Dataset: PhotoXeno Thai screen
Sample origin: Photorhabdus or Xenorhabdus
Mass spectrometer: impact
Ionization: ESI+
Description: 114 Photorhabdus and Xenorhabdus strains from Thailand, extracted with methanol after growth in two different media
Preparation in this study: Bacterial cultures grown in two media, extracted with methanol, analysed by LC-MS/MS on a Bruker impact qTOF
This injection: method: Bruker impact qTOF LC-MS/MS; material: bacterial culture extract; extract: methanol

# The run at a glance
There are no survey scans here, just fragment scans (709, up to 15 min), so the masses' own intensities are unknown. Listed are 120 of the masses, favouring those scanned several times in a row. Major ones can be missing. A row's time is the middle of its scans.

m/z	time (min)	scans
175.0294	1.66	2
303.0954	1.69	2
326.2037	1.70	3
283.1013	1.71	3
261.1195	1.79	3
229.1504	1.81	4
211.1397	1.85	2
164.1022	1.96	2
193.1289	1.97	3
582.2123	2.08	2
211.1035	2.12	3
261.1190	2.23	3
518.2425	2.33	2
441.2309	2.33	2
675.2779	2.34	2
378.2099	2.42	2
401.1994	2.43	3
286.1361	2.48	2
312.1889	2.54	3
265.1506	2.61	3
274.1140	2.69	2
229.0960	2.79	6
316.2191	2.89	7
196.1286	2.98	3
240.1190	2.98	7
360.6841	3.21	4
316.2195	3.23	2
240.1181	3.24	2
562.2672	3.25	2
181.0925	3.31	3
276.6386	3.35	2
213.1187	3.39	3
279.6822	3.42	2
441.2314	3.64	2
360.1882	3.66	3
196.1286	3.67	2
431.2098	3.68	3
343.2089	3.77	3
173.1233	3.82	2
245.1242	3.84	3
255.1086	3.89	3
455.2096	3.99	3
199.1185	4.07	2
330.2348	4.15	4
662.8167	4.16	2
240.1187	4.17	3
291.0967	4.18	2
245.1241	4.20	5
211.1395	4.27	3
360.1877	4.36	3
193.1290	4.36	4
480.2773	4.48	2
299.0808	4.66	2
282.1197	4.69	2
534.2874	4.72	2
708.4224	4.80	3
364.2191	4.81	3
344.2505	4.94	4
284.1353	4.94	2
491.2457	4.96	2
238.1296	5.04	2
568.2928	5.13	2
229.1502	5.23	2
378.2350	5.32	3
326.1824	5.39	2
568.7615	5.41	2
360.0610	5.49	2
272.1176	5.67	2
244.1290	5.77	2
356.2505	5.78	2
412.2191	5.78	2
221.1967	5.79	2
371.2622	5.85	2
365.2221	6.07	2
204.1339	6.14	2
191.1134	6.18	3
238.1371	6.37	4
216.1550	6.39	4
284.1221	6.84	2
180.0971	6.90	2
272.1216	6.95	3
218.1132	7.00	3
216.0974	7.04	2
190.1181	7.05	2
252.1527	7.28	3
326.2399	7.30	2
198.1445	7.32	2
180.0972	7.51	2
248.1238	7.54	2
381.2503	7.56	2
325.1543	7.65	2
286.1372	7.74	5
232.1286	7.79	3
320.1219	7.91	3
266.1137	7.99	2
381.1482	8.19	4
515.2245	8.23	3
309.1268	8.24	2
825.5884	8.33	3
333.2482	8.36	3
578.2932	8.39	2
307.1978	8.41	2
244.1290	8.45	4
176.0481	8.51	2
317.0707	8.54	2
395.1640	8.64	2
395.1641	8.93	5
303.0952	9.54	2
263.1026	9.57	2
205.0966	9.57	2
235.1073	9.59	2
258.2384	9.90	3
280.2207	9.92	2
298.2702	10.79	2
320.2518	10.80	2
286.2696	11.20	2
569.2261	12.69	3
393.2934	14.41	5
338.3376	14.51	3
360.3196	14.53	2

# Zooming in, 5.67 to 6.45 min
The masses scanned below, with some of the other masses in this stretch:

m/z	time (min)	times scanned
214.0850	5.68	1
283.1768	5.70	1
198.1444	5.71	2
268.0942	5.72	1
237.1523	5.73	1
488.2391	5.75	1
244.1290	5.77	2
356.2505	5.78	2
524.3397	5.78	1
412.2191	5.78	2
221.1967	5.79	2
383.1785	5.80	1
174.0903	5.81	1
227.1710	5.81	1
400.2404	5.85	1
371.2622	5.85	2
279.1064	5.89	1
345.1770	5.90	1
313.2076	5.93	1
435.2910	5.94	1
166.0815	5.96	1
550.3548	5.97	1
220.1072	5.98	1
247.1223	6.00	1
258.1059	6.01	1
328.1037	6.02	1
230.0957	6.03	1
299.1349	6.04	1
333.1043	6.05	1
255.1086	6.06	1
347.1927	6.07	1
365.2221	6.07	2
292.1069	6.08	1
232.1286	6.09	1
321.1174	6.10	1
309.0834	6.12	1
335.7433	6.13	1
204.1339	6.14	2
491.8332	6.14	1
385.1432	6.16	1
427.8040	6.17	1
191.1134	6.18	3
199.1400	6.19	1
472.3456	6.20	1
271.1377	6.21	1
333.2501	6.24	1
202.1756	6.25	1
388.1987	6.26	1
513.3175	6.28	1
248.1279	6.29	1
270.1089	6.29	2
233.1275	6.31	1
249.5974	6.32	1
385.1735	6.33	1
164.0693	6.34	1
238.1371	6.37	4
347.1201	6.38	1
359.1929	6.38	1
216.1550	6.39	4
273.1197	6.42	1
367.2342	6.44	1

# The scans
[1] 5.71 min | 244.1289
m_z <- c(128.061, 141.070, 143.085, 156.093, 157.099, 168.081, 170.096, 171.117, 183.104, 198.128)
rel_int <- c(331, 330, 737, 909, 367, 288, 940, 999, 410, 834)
C15H18NO2+; most likely C15H17NO2 as [M+H]+. No structure assigned. Estimated probability 0.73.
Annotated peaks:
- 198.128: C14H16N+ loss of CH2O2
- 171.117: C13H15+ loss of C2H3NO2
- 170.096: C12H12N+ loss of C3H6O2
- 168.081: C12H10N+ loss of C3H8O2
- 157.099: C12H13+ loss of C3H5NO2
- 143.085: C11H11+ loss of C4H7NO2
- 141.070: C11H9+ loss of C4H9NO2

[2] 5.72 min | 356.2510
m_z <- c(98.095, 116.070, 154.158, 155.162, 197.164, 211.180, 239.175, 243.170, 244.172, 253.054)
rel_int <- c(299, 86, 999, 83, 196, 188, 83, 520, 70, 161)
Best ion formula, uncertain: C18H34N3O4+. A better scan would help confirm this. Estimated probability 0.84.
Annotated peaks:
- 239.175: C13H23N2O2+ loss of C5H11NO2
- 211.180: C12H23N2O+ loss of C6H11NO3
- 197.164: C11H21N2O+ loss of C7H13NO3
- 154.158: C10H20N+
- 116.070: C5H10NO2+
- 98.095: C6H12N+

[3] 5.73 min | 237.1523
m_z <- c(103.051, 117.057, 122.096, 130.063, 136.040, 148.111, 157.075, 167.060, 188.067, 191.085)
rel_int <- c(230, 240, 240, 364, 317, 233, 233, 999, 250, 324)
Unassigned.

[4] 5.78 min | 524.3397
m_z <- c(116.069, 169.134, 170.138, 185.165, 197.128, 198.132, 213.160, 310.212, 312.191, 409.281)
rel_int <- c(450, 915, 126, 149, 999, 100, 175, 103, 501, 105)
[M+H]+ of C26H45N5O6; a weak lead is CC(C)CC(NC(=O)C(N)C(C)C)C(=O)N1CCCC1C(=O)NC(C(=O)N1CCCC1C(=O)O)C(C)C or something close to it. Estimated probability 0.52.
Annotated peaks:
- 409.281: C21H37N4O4+ loss of C5H9NO2
- 312.191: C15H26N3O4+
- 310.212: C16H28N3O3+
- 197.128: C10H17N2O2+
- 185.165: C10H21N2O+
- 169.134: C9H17N2O+
- 116.069: C5H10NO2+
Structure candidates for C26H45N5O6 [M+H]+, most likely first:
- CC(C)CC(NC(=O)C(N)C(C)C)C(=O)N1CCCC1C(=O)NC(C(=O)N1CCCC1C(=O)O)C(C)C, p=0.26
- CCC(C)C(NC(=O)C(N)C(C)C)C(=O)N1CCCC1C(=O)NC(C(=O)N1CCCC1C(=O)O)C(C)C (in silico), p=0.05
- something else, p=0.69

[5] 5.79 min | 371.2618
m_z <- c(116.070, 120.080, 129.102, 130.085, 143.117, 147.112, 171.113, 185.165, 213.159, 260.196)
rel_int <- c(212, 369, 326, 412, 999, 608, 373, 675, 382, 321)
Low-mass fragments fit 116.070 C5H10NO2+. Candidate ion formulas, none certain: C18H35N4O4+ 0.10.

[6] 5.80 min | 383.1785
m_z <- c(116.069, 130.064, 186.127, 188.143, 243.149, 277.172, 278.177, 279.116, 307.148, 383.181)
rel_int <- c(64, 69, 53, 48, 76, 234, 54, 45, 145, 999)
Low-mass fragments fit 116.069 C5H10NO2+. Candidate ion formulas, none certain: C18H27N2O7+ 0.18.

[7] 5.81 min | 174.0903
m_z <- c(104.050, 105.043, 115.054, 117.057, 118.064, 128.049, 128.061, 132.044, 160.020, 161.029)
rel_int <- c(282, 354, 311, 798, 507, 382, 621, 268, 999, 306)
C11H12NO+; most likely C11H11NO as [M+H]+. No structure assigned. Estimated probability 0.87.
Annotated peaks:
- 132.044: C8H6NO+ loss of C3H6
- 128.049: C9H6N+ loss of C2H6O
- 118.064: C8H8N+ loss of C3H4O
- 115.054: C9H7+ loss of C2H5NO
- 104.050: C7H6N+ loss of C4H6O
Structure candidates for C11H11NO [M+H]+, most likely first:
- Pyroquilon, O=C1CCc2cccc3c2N1CC3, p=0.34
- something else, p=0.66

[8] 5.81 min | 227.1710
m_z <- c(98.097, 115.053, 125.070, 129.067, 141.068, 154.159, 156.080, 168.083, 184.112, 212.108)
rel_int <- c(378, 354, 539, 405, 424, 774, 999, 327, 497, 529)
Best ion formula, uncertain: C12H23N2O2+. A better scan would help confirm this. Some main peaks are unassigned, so the spectrum may be mixed.

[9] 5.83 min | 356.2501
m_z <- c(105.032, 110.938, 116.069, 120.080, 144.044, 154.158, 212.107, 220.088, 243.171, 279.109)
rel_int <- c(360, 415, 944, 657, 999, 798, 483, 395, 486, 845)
Low-mass fragments fit 154.158 C10H20N+, 116.069 C5H10NO2+.

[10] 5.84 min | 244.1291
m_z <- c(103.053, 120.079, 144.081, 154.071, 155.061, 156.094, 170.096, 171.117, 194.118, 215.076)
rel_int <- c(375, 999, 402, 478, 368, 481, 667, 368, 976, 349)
Best ion formula, uncertain: C15H18NO2+. A better scan would help confirm this. Estimated probability 0.64.
Annotated peaks:
- 194.118: C11H16NO2+ loss of C4H2
- 171.117: C13H15+ loss of C2H3NO2
- 170.096: C12H12N+ loss of C3H6O2
- 144.081: C10H10N+ loss of C5H8O2
- 103.053: C8H7+ loss of C7H11NO2

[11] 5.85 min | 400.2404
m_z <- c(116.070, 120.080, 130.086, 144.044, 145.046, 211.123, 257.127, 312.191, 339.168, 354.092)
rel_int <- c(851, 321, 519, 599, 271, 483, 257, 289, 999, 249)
Low-mass fragments fit 116.070 C5H10NO2+.

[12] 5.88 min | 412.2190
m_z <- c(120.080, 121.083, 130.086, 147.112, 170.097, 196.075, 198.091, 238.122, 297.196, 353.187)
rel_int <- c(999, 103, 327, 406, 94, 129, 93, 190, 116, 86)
C23H30N3O4+; most likely C23H29N3O4 as [M+H]+. No structure assigned. Estimated probability 0.95.
Annotated peaks:
- 353.187: C21H25N2O3+ loss of C2H5NO
- 297.196: C19H25N2O+ loss of C4H5NO3
- 238.122: C16H16NO+ loss of C7H14N2O3
- 198.091: C13H12NO+
- 196.075: C13H10NO+
- 170.097: C12H12N+
- 147.112: C6H15N2O2+
- 130.086: C6H12NO2+

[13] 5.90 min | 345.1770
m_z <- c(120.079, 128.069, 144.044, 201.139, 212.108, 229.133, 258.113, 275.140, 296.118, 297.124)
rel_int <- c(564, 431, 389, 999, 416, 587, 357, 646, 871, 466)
Unassigned.

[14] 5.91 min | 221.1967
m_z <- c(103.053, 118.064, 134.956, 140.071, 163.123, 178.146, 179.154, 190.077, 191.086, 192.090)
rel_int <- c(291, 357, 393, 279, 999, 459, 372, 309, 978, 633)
Unassigned.

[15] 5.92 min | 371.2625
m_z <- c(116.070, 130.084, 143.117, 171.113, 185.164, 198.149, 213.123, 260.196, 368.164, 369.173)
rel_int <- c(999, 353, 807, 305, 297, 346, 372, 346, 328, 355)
Best ion formula, uncertain: C23H35N2O2+. A better scan would help confirm this. Estimated probability 0.66.
Annotated peaks:
- 198.149: C11H20NO2+ loss of C12H15N
- 185.164: C10H21N2O+ loss of C13H14O
- 171.113: C8H15N2O2+
- 143.117: C7H15N2O+
- 130.084: C6H12NO2+
- 116.070: C5H10NO2+

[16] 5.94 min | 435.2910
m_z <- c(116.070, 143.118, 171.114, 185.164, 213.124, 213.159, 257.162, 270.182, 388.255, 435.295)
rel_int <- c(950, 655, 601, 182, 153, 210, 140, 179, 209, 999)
Low-mass fragments fit 116.070 C5H10NO2+.

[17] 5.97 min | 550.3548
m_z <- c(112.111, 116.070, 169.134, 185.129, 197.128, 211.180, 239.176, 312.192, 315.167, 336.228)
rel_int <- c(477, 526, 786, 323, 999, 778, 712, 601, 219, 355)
Low-mass fragments fit 116.070 C5H10NO2+, 112.111 C7H14N+.

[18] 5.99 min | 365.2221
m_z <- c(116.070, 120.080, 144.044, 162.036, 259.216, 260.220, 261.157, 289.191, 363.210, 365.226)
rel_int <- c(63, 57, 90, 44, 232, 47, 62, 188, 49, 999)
Low-mass fragments fit 116.070 C5H10NO2+. Candidate ion formulas, none certain: C20H33N2O2S+ 0.20.

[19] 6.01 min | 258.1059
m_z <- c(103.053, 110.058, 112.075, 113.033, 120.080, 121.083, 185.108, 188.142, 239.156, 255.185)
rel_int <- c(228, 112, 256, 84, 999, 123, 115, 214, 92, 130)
Candidate ion formulas, none certain: C10H16N3O5+ 0.13.

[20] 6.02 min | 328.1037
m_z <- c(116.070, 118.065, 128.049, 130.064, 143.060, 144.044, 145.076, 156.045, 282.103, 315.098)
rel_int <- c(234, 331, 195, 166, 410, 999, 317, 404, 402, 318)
Low-mass fragments fit 116.070 C5H10NO2+.

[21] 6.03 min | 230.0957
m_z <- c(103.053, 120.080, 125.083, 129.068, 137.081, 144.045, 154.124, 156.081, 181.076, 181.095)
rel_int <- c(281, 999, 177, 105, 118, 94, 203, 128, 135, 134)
Low-mass fragments fit 154.124 C9H16NO+. Candidate ion formulas, none certain: C14H13FNO+ 0.30.

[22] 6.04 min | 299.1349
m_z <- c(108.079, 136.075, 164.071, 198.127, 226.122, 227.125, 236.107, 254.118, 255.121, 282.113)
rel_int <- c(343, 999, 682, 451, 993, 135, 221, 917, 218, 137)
Candidate ion formulas, none certain: C17H19N2O3+ 0.14.

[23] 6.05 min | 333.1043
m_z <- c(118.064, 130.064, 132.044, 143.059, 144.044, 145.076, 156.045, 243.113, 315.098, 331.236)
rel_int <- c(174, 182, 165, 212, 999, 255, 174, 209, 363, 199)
Likely calcium adduct ion: CaC10H21N4O6+. Estimated probability 0.57.

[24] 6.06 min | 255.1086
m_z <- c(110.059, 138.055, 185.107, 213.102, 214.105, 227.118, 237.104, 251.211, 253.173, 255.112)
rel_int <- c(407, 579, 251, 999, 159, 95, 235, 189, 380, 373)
Composition C15H15N2O2+; not identified further. Estimated probability 0.99.
Annotated peaks:
- 255.112: precursor
- 227.118: C14H15N2O+ loss of CO
- 213.102: C13H13N2O+ loss of C2H2O
- 185.107: C12H13N2+ loss of C3H2O2
- 138.055: C7H8NO2+ loss of C8H7N
- 110.059: C6H8NO+ loss of C9H7NO
Structure candidates for C15H14N2O2 [M+H]+, most likely first:
- 3-[2-(1H-indol-3-yl)-2-oxoethylidene]piperidin-2-one, O=C1NCCCC1=CC(=O)c1c[nH]c2ccccc12, p=0.24
- something else, p=0.76

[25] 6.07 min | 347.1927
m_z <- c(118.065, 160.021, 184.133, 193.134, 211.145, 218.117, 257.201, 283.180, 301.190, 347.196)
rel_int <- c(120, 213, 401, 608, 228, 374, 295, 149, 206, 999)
Mass differences fit CH2O2 to 301.190, CH2O2 + H2O to 283.180. Candidate ion formulas, none certain: C19H27N2O4+ 0.49.

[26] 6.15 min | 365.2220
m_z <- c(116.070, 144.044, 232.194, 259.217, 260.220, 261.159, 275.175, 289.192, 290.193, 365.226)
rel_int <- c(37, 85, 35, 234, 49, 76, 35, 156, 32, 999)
Low-mass fragments fit 116.070 C5H10NO2+. Candidate ion formulas, none certain: C23H29N2O2+ 0.19.

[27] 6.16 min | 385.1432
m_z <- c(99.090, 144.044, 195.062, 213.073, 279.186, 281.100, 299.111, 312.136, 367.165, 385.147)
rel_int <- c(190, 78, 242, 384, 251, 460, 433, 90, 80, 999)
Likely CC(O)CC(=O)OC(C)CC(=O)OC(C)CC(=O)OC(C)CC(=O)O (C16H26O9, [M+Na]+). A better scan would help confirm this. Estimated probability 0.74.
Structure candidates for C16H26O9 [M+Na]+, most likely first:
- CC(O)CC(=O)OC(C)CC(=O)OC(C)CC(=O)OC(C)CC(=O)O, p=0.74
- something else, p=0.26

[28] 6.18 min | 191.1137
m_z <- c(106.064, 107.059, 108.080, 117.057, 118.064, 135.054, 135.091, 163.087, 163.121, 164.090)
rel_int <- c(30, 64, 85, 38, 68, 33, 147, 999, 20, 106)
C11H15N2O+; most likely C11H14N2O as [M+H]+. No structure assigned. Estimated probability 0.74.
Annotated peaks:
- 163.087: C9H11N2O+ loss of C2H4
- 135.091: C8H11N2+ loss of C3H4O
- 118.064: C8H8N+ loss of C3H7NO
- 108.080: C7H10N+ loss of C4H5NO
- 107.059: C6H7N2+ loss of C5H8O

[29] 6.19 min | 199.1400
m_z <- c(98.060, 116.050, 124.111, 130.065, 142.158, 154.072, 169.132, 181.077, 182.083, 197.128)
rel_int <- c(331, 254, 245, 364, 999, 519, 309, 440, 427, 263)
Not annotated.

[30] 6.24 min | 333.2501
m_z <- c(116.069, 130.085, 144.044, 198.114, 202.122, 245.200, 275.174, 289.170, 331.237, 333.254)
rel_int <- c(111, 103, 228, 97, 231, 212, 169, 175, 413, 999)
Low-mass fragments fit 116.069 C5H10NO2+. Candidate ion formulas, none certain: C20H33N2O2+ 0.34.

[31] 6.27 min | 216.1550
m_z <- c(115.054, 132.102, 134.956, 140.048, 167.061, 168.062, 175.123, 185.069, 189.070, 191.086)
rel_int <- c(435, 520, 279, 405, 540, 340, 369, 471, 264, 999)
Not annotated.

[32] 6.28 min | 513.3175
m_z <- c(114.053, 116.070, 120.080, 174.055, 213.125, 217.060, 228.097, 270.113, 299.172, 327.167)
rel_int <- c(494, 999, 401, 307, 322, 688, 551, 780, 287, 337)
Low-mass fragments fit 116.070 C5H10NO2+.

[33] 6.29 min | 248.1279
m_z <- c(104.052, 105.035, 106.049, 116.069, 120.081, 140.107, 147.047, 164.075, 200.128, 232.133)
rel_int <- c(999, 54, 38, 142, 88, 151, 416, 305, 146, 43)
Best ion formula, uncertain: C14H18NO3+. Some main peaks are unassigned, so the spectrum may be mixed.

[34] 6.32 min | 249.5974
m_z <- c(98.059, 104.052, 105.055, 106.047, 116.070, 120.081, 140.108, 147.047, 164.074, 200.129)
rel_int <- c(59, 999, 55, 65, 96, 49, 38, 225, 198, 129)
No annotation.

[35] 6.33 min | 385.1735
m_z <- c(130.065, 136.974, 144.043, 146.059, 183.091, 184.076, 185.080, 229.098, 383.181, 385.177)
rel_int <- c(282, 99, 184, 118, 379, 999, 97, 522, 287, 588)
Candidate ion formulas, none certain: C21H25N2O5+ 0.80. Top candidate: [M+H]+ of C21H24N2O5. Assuming C21H25N2O5+: fragment formulas: 184.076 C12H10NO+, 183.091 C12H11N2+, 146.059 C9H8NO+, 144.043 C9H6NO+, 130.065 C9H8N+.

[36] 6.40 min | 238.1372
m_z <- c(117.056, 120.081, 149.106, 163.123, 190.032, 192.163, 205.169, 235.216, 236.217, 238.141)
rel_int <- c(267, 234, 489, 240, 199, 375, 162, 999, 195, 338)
Not annotated.

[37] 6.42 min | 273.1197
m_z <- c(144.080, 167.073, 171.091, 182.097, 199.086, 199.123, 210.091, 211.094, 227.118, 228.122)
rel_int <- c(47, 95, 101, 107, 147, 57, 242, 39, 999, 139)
C15H17N2O3+; most likely C15H16N2O3 as [M+H]+. No structure assigned. Estimated probability 0.96.
Annotated peaks:
- 227.118: C14H15N2O+ loss of CH2O2
- 210.091: C14H12NO+ loss of CH5NO2
- 199.123: C13H15N2+ loss of C2H2O3
- 199.086: C12H11N2O+ loss of C3H6O2
- 182.097: C13H12N+ loss of C2H5NO3
- 171.091: C11H11N2+ loss of C4H6O3
- 144.080: C10H10N+ loss of C5H7NO3

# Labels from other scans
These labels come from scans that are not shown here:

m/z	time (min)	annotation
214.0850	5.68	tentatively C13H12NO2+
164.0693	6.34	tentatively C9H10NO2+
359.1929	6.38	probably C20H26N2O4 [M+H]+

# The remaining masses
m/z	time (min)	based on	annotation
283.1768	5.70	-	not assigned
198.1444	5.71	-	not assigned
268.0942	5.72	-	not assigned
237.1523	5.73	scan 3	not assigned
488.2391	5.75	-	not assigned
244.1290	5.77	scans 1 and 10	probably C15H17NO2 [M+H]+
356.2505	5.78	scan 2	tentatively C18H34N3O4+
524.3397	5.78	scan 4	tentatively CC(C)CC(NC(=O)C(N)C(C)C)C(=O)N1CCCC1C(=O)NC(C(=O)N1CCCC1C(=O)O)C(C)C or an isomer, C26H45N5O6 [M+H]+
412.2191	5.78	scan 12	probably C23H29N3O4 [M+H]+
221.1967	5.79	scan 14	not assigned
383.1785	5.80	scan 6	not assigned
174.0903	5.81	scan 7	probably C11H11NO [M+H]+
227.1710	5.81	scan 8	tentatively C12H23N2O2+ (the spectrum may be mixed)
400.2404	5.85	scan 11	not assigned
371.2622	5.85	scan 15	tentatively C23H35N2O2+
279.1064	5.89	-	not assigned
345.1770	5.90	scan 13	not assigned
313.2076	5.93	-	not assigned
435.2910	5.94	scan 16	not assigned
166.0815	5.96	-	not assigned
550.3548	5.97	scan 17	not assigned
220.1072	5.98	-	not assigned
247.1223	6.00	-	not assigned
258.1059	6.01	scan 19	not assigned
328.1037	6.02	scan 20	not assigned
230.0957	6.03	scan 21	not assigned
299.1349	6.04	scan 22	not assigned
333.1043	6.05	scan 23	probably a calcium adduct ion
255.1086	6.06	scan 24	C15H15N2O2+
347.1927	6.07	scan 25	not assigned
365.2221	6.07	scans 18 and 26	not assigned
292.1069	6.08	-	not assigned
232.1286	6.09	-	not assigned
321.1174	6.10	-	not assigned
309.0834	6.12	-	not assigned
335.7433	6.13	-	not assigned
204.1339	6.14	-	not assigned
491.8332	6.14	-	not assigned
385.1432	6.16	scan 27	likely CC(O)CC(=O)OC(C)CC(=O)OC(C)CC(=O)OC(C)CC(=O)O, C16H26O9 [M+Na]+
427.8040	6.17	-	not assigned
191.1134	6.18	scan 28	probably C11H14N2O [M+H]+
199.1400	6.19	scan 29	not assigned
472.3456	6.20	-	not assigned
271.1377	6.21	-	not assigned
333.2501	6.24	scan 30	not assigned
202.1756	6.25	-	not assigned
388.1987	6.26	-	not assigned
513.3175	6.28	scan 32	not assigned
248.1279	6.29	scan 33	tentatively C14H18NO3+ (the spectrum may be mixed)
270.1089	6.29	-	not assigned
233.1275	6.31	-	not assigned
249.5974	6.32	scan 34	not assigned
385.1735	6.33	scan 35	not assigned
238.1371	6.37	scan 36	not assigned
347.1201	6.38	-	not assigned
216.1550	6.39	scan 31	not assigned
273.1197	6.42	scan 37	probably C15H16N2O3 [M+H]+
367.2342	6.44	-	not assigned